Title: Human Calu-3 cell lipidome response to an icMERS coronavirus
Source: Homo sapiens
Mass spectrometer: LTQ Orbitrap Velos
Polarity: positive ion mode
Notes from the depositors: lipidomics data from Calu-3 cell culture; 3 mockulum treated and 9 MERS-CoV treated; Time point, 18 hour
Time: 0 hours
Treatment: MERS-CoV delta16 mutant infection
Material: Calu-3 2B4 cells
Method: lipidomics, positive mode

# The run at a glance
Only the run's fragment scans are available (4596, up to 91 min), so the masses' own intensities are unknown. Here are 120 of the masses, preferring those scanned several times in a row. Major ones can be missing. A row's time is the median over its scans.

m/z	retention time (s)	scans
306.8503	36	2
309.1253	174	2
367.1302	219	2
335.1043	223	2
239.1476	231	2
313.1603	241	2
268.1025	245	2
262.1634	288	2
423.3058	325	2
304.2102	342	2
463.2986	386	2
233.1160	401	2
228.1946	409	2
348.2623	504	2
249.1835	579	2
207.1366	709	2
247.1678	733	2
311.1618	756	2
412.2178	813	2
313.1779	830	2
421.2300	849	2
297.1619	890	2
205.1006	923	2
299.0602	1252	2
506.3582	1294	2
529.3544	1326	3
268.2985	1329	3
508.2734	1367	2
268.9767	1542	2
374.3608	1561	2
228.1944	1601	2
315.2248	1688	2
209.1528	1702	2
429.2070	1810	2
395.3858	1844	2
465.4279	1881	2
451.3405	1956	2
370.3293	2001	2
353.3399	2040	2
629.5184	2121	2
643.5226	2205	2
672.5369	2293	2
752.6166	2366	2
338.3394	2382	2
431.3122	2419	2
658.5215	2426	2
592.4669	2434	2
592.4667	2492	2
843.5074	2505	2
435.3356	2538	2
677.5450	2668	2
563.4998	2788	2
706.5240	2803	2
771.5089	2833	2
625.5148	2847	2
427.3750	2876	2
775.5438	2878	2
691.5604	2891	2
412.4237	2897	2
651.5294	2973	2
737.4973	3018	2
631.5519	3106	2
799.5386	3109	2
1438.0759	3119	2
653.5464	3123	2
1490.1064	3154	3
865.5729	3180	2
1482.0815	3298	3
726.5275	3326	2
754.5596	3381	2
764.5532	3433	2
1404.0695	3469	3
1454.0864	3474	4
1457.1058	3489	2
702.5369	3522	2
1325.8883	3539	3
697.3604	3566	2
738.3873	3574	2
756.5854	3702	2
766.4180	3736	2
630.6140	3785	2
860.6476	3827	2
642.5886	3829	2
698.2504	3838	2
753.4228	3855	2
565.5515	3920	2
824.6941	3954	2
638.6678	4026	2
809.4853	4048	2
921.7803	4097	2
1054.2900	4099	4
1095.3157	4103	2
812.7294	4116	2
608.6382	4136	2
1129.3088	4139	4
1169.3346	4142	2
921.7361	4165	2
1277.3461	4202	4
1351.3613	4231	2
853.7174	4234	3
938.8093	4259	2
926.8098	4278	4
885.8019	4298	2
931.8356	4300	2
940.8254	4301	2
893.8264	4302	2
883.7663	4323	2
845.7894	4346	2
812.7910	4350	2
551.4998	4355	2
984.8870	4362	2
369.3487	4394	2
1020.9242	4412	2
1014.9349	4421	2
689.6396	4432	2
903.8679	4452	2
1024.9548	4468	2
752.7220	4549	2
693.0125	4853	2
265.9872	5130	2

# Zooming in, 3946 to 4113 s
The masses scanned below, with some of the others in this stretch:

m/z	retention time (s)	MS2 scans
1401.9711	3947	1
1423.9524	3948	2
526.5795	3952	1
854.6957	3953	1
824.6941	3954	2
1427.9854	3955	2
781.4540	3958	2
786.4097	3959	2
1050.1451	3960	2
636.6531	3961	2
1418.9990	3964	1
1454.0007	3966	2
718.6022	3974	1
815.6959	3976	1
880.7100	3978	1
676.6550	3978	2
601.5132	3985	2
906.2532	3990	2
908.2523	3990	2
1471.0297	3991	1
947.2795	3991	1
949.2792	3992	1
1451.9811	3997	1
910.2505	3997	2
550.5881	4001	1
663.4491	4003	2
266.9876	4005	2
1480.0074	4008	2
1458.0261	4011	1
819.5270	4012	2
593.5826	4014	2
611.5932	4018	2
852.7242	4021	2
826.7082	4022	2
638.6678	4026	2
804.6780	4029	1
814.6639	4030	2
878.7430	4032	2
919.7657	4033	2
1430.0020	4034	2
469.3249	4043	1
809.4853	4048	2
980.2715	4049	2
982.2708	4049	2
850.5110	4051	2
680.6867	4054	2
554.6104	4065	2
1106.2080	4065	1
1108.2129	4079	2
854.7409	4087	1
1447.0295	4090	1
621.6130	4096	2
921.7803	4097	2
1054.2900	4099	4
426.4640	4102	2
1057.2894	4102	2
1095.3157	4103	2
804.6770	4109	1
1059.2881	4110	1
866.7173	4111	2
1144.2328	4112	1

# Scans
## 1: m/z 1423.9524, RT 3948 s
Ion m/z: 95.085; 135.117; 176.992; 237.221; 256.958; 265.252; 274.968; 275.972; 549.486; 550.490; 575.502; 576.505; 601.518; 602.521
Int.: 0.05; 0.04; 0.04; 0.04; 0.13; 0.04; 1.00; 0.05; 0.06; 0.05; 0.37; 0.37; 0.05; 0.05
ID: Tentatively the lipid CL 68:4 (C77H142O17P2, [M+Na]+). Confidence 0.51.

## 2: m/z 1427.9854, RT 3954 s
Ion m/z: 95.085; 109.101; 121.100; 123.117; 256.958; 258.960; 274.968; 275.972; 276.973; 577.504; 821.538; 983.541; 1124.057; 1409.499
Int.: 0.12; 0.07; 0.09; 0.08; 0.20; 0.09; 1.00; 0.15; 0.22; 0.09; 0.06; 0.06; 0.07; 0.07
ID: Ion formula probably C79H145O17P2+.

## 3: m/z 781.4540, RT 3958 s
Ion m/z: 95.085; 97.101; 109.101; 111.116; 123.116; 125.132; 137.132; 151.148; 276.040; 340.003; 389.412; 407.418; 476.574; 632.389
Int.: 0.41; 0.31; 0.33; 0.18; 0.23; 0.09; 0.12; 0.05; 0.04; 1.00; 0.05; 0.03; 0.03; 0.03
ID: Small ions: 123.116 C9H15+, 111.116 C8H15+, 109.101 C8H13+, 97.101 C7H13+, 95.085 C7H11+.

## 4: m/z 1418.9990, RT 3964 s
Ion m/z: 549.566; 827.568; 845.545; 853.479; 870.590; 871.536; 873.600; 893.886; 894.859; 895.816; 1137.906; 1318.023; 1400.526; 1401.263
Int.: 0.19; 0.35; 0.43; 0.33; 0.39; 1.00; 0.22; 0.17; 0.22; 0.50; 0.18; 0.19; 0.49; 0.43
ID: Ion formula probably C77H146NO17P2+. A better scan would help confirm this. Much of the strong signal is not assigned to this ion.

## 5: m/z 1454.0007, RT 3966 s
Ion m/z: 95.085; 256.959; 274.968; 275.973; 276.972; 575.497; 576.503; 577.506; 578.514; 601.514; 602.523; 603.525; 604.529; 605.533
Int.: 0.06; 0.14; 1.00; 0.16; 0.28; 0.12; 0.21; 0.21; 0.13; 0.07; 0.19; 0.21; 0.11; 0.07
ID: Ion formula probably C81H147O17P2+. This ion alone may not settle the call.

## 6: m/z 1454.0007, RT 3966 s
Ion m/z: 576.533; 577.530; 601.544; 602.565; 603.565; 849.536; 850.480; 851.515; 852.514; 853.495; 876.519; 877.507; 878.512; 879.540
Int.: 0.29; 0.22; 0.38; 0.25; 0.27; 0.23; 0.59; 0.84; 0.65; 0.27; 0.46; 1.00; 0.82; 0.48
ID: Ion formula probably C81H147O17P2+. This ion alone may not settle the call. Much of the strong signal is not assigned to this ion.

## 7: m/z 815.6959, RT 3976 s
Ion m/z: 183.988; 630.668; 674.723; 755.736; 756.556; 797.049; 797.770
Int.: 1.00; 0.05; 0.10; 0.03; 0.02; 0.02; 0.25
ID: Ion formula probably C47H96N2O6P+. A better scan would help confirm this.

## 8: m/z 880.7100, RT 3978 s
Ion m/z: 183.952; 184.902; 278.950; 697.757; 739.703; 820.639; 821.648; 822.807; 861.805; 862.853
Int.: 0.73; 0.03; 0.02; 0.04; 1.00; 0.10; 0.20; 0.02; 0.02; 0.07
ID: Ion formula probably C52H99NO7P+.

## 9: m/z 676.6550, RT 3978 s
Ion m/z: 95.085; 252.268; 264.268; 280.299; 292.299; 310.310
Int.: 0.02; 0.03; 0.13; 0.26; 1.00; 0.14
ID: Ion C44H86NO3+, likely [M+H]+ of C44H85NO3; structure open. Confidence 0.99.

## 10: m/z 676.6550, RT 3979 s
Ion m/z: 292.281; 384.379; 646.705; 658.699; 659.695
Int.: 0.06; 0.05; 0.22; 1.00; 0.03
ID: Composition C44H86NO3+; not identified further. A better scan would help confirm this. Much of the strong signal is not assigned to this ion.

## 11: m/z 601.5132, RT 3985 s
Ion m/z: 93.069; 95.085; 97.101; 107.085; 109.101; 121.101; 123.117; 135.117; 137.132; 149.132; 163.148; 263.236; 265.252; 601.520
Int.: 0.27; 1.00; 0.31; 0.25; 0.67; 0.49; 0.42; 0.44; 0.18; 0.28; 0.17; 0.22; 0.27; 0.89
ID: Ion C39H69O4+, likely [M+H-H2O]+ of C39H70O5; structure open. Confidence 0.84.

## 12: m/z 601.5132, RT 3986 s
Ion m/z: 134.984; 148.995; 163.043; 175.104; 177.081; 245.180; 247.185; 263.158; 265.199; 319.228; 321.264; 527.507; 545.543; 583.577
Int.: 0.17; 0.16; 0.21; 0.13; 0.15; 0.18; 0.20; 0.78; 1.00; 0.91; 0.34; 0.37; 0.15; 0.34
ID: Ion formula probably C39H69O4+. A better scan would help confirm this.

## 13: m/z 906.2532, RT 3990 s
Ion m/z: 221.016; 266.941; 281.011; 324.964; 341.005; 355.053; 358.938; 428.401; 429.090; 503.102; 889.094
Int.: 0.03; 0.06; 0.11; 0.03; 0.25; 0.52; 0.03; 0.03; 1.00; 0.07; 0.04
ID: Likely siloxane background ion. Confidence 0.95.

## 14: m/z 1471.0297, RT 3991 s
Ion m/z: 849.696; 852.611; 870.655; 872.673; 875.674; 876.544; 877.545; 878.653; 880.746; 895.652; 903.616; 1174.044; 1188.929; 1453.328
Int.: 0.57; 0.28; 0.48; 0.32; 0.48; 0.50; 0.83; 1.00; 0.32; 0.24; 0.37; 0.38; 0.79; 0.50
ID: Ion formula probably C81H150NO17P2+.

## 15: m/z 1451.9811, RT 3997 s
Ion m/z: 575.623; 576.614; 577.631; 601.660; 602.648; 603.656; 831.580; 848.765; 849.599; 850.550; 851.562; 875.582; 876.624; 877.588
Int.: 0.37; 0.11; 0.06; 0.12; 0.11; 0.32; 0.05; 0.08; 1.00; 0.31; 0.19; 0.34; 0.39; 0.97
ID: Ion formula probably C79H146NaO17P2+. A better scan would help confirm this. Much of the strong signal is not assigned to this ion.

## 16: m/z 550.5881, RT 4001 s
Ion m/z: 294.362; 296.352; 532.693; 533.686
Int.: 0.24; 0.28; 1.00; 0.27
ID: Composition C37H76NO+; not identified further. A better scan would help confirm this.

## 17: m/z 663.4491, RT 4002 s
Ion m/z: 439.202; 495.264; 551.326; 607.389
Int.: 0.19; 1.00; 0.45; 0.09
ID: [M+H]+ of Tris(2,4-di-tert-butylphenyl)phosphate (C42H63O4P); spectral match. CC(C)(C)c1ccc(OP(=O)(Oc2ccc(C(C)(C)C)cc2C(C)(C)C)Oc2ccc(C(C)(C)C)cc2C(C)(C)C)c(C(C)(C)C)c1 Stereochemistry is not determined.

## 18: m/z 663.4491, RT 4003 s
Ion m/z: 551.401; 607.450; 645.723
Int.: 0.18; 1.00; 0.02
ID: Composition C42H64O4P+; not identified further. A better scan would help confirm this. Much of the strong signal is not assigned to this ion.

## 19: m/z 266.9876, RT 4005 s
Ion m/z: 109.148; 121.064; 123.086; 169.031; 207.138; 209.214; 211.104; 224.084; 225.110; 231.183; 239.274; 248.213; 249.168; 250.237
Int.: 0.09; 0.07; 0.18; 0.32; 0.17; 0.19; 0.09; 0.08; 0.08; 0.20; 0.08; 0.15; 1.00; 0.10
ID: Likely inorganic or metal-containing ion. A better scan would help confirm this. Confidence 0.78.

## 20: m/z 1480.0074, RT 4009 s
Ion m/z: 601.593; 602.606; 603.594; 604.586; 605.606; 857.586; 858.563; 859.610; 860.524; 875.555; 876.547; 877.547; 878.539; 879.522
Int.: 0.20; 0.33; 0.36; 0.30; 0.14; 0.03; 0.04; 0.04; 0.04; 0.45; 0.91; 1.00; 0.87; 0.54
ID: Ion formula probably C81H148NaO17P2+. What was isolated is the M+2 isotope of that ion.

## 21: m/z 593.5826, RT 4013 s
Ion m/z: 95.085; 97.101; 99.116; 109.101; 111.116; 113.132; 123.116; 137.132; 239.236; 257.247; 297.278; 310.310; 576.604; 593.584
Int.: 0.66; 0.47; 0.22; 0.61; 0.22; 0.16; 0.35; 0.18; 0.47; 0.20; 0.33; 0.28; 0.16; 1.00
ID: Ion formula probably C39H77O3+. A better scan would help confirm this. Confidence 0.71.

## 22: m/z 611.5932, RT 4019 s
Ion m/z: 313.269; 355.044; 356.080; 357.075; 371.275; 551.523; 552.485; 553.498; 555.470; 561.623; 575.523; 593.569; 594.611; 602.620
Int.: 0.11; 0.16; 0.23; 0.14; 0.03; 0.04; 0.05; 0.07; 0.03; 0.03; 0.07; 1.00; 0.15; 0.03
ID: Ion formula probably C39H79O4+. A better scan would help confirm this.

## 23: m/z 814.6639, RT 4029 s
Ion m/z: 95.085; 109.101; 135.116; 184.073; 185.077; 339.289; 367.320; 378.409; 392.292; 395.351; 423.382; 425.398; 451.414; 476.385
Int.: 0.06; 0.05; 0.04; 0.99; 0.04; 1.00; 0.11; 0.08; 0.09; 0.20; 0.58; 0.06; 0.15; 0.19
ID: Composition C47H93NO7P+; not identified further. Confidence 0.97.

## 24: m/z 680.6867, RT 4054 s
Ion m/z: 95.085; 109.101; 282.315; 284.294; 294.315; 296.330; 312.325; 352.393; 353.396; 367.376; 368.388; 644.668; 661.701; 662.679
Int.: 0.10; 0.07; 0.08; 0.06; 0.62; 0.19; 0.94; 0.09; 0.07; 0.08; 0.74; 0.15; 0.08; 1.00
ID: Cer 44:0;O2, C44H89NO3, [M+H]+ (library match).

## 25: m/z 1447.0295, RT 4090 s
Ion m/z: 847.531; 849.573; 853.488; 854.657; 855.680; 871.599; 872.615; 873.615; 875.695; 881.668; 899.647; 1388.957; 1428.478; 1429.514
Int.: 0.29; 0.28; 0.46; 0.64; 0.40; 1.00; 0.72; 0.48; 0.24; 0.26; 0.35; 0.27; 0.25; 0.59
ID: Ion formula probably C79H150NO17P2+. Much of the strong signal is not assigned to this ion.

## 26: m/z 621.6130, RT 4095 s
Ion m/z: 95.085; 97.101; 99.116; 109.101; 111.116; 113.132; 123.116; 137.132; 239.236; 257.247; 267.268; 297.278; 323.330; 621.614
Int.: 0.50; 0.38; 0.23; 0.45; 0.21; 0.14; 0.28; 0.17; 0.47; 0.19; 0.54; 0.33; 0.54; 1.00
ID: Small ions: 123.116 C9H15+, 109.101 C8H13+, 99.116 C7H15+, 97.101 C7H13+, 95.085 C7H11+. Candidate ion formulas, none certain: C41H81O3+, score 0.74. The first would be C41H80O3 as [M+H]+.

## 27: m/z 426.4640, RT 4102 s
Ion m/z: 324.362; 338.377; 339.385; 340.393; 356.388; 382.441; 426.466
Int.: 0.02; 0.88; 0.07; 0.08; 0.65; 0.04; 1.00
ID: Composition C28H60NO+; not identified further. Confidence 0.98.

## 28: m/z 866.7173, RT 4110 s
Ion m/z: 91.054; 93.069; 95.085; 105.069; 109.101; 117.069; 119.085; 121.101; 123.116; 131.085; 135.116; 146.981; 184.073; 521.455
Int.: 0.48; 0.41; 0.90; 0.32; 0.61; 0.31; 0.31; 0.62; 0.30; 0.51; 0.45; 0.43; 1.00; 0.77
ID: Level 3: TG 52:7 | C55H92O6 | [M+NH4]+.

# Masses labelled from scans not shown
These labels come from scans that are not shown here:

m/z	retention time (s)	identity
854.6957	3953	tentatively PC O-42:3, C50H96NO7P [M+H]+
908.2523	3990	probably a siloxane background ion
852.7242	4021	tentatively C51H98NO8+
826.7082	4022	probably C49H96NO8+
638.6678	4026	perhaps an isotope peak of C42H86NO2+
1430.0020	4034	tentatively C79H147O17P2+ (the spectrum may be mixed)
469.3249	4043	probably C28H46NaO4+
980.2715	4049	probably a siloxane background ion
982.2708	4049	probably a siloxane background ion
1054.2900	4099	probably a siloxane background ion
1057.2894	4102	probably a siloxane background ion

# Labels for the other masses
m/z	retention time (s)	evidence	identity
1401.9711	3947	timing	probably [M+H]+ of the molecule that gives 1423.9524 (tentatively CL 68:4)
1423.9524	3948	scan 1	tentatively CL 68:4, C77H142O17P2 [M+Na]+
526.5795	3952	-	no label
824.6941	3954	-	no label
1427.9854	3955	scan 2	tentatively C79H145O17P2+
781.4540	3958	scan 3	no label
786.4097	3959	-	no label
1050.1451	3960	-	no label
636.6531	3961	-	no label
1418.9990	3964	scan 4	tentatively C77H146NO17P2+ (the spectrum may be mixed)
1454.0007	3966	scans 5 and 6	tentatively C81H147O17P2+
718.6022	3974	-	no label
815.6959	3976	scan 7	tentatively C47H96N2O6P+
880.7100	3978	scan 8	tentatively C52H99NO7P+
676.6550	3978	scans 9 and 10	probably C44H85NO3 [M+H]+
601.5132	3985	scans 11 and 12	probably C39H70O5 [M+H-H2O]+
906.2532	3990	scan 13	probably a siloxane background ion
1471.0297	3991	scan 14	tentatively C81H150NO17P2+
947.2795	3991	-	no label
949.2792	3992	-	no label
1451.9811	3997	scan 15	tentatively C79H146NaO17P2+ (the spectrum may be mixed)
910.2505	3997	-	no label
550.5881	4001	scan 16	probably C37H76NO+
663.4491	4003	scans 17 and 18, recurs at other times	putatively Tris(2,4-di-tert-butylphenyl)phosphate, C42H63O4P [M+H]+, usually a lab contaminant (perhaps background, or a peak's tail)
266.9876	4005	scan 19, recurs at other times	probably an inorganic or metal-containing ion (perhaps background, or a peak's tail)
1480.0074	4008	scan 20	perhaps an isotope peak of C81H148NaO17P2+
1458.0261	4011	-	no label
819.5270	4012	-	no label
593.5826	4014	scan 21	tentatively C39H77O3+
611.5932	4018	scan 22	tentatively C39H79O4+
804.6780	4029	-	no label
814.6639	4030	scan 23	C47H93NO7P+
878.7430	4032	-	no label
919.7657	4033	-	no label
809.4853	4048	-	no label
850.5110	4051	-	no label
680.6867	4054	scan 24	putatively Cer 44:0;O2, C44H89NO3 [M+H]+
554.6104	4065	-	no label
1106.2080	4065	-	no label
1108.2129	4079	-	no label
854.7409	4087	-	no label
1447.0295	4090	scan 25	tentatively C79H150NO17P2+ (the spectrum may be mixed)
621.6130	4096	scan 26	no label
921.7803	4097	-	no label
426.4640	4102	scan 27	C28H60NO+
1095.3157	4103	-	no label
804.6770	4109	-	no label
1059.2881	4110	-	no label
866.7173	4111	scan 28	TG 52:7, C55H92O6 [M+NH4]+
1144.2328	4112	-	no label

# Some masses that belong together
- At 3948 s, 2 masses probably come from one molecule, tentatively CL 68:4 (C77H142O17P2): 1423.9524 [M+Na]+ and 1401.9711 [M+H]+.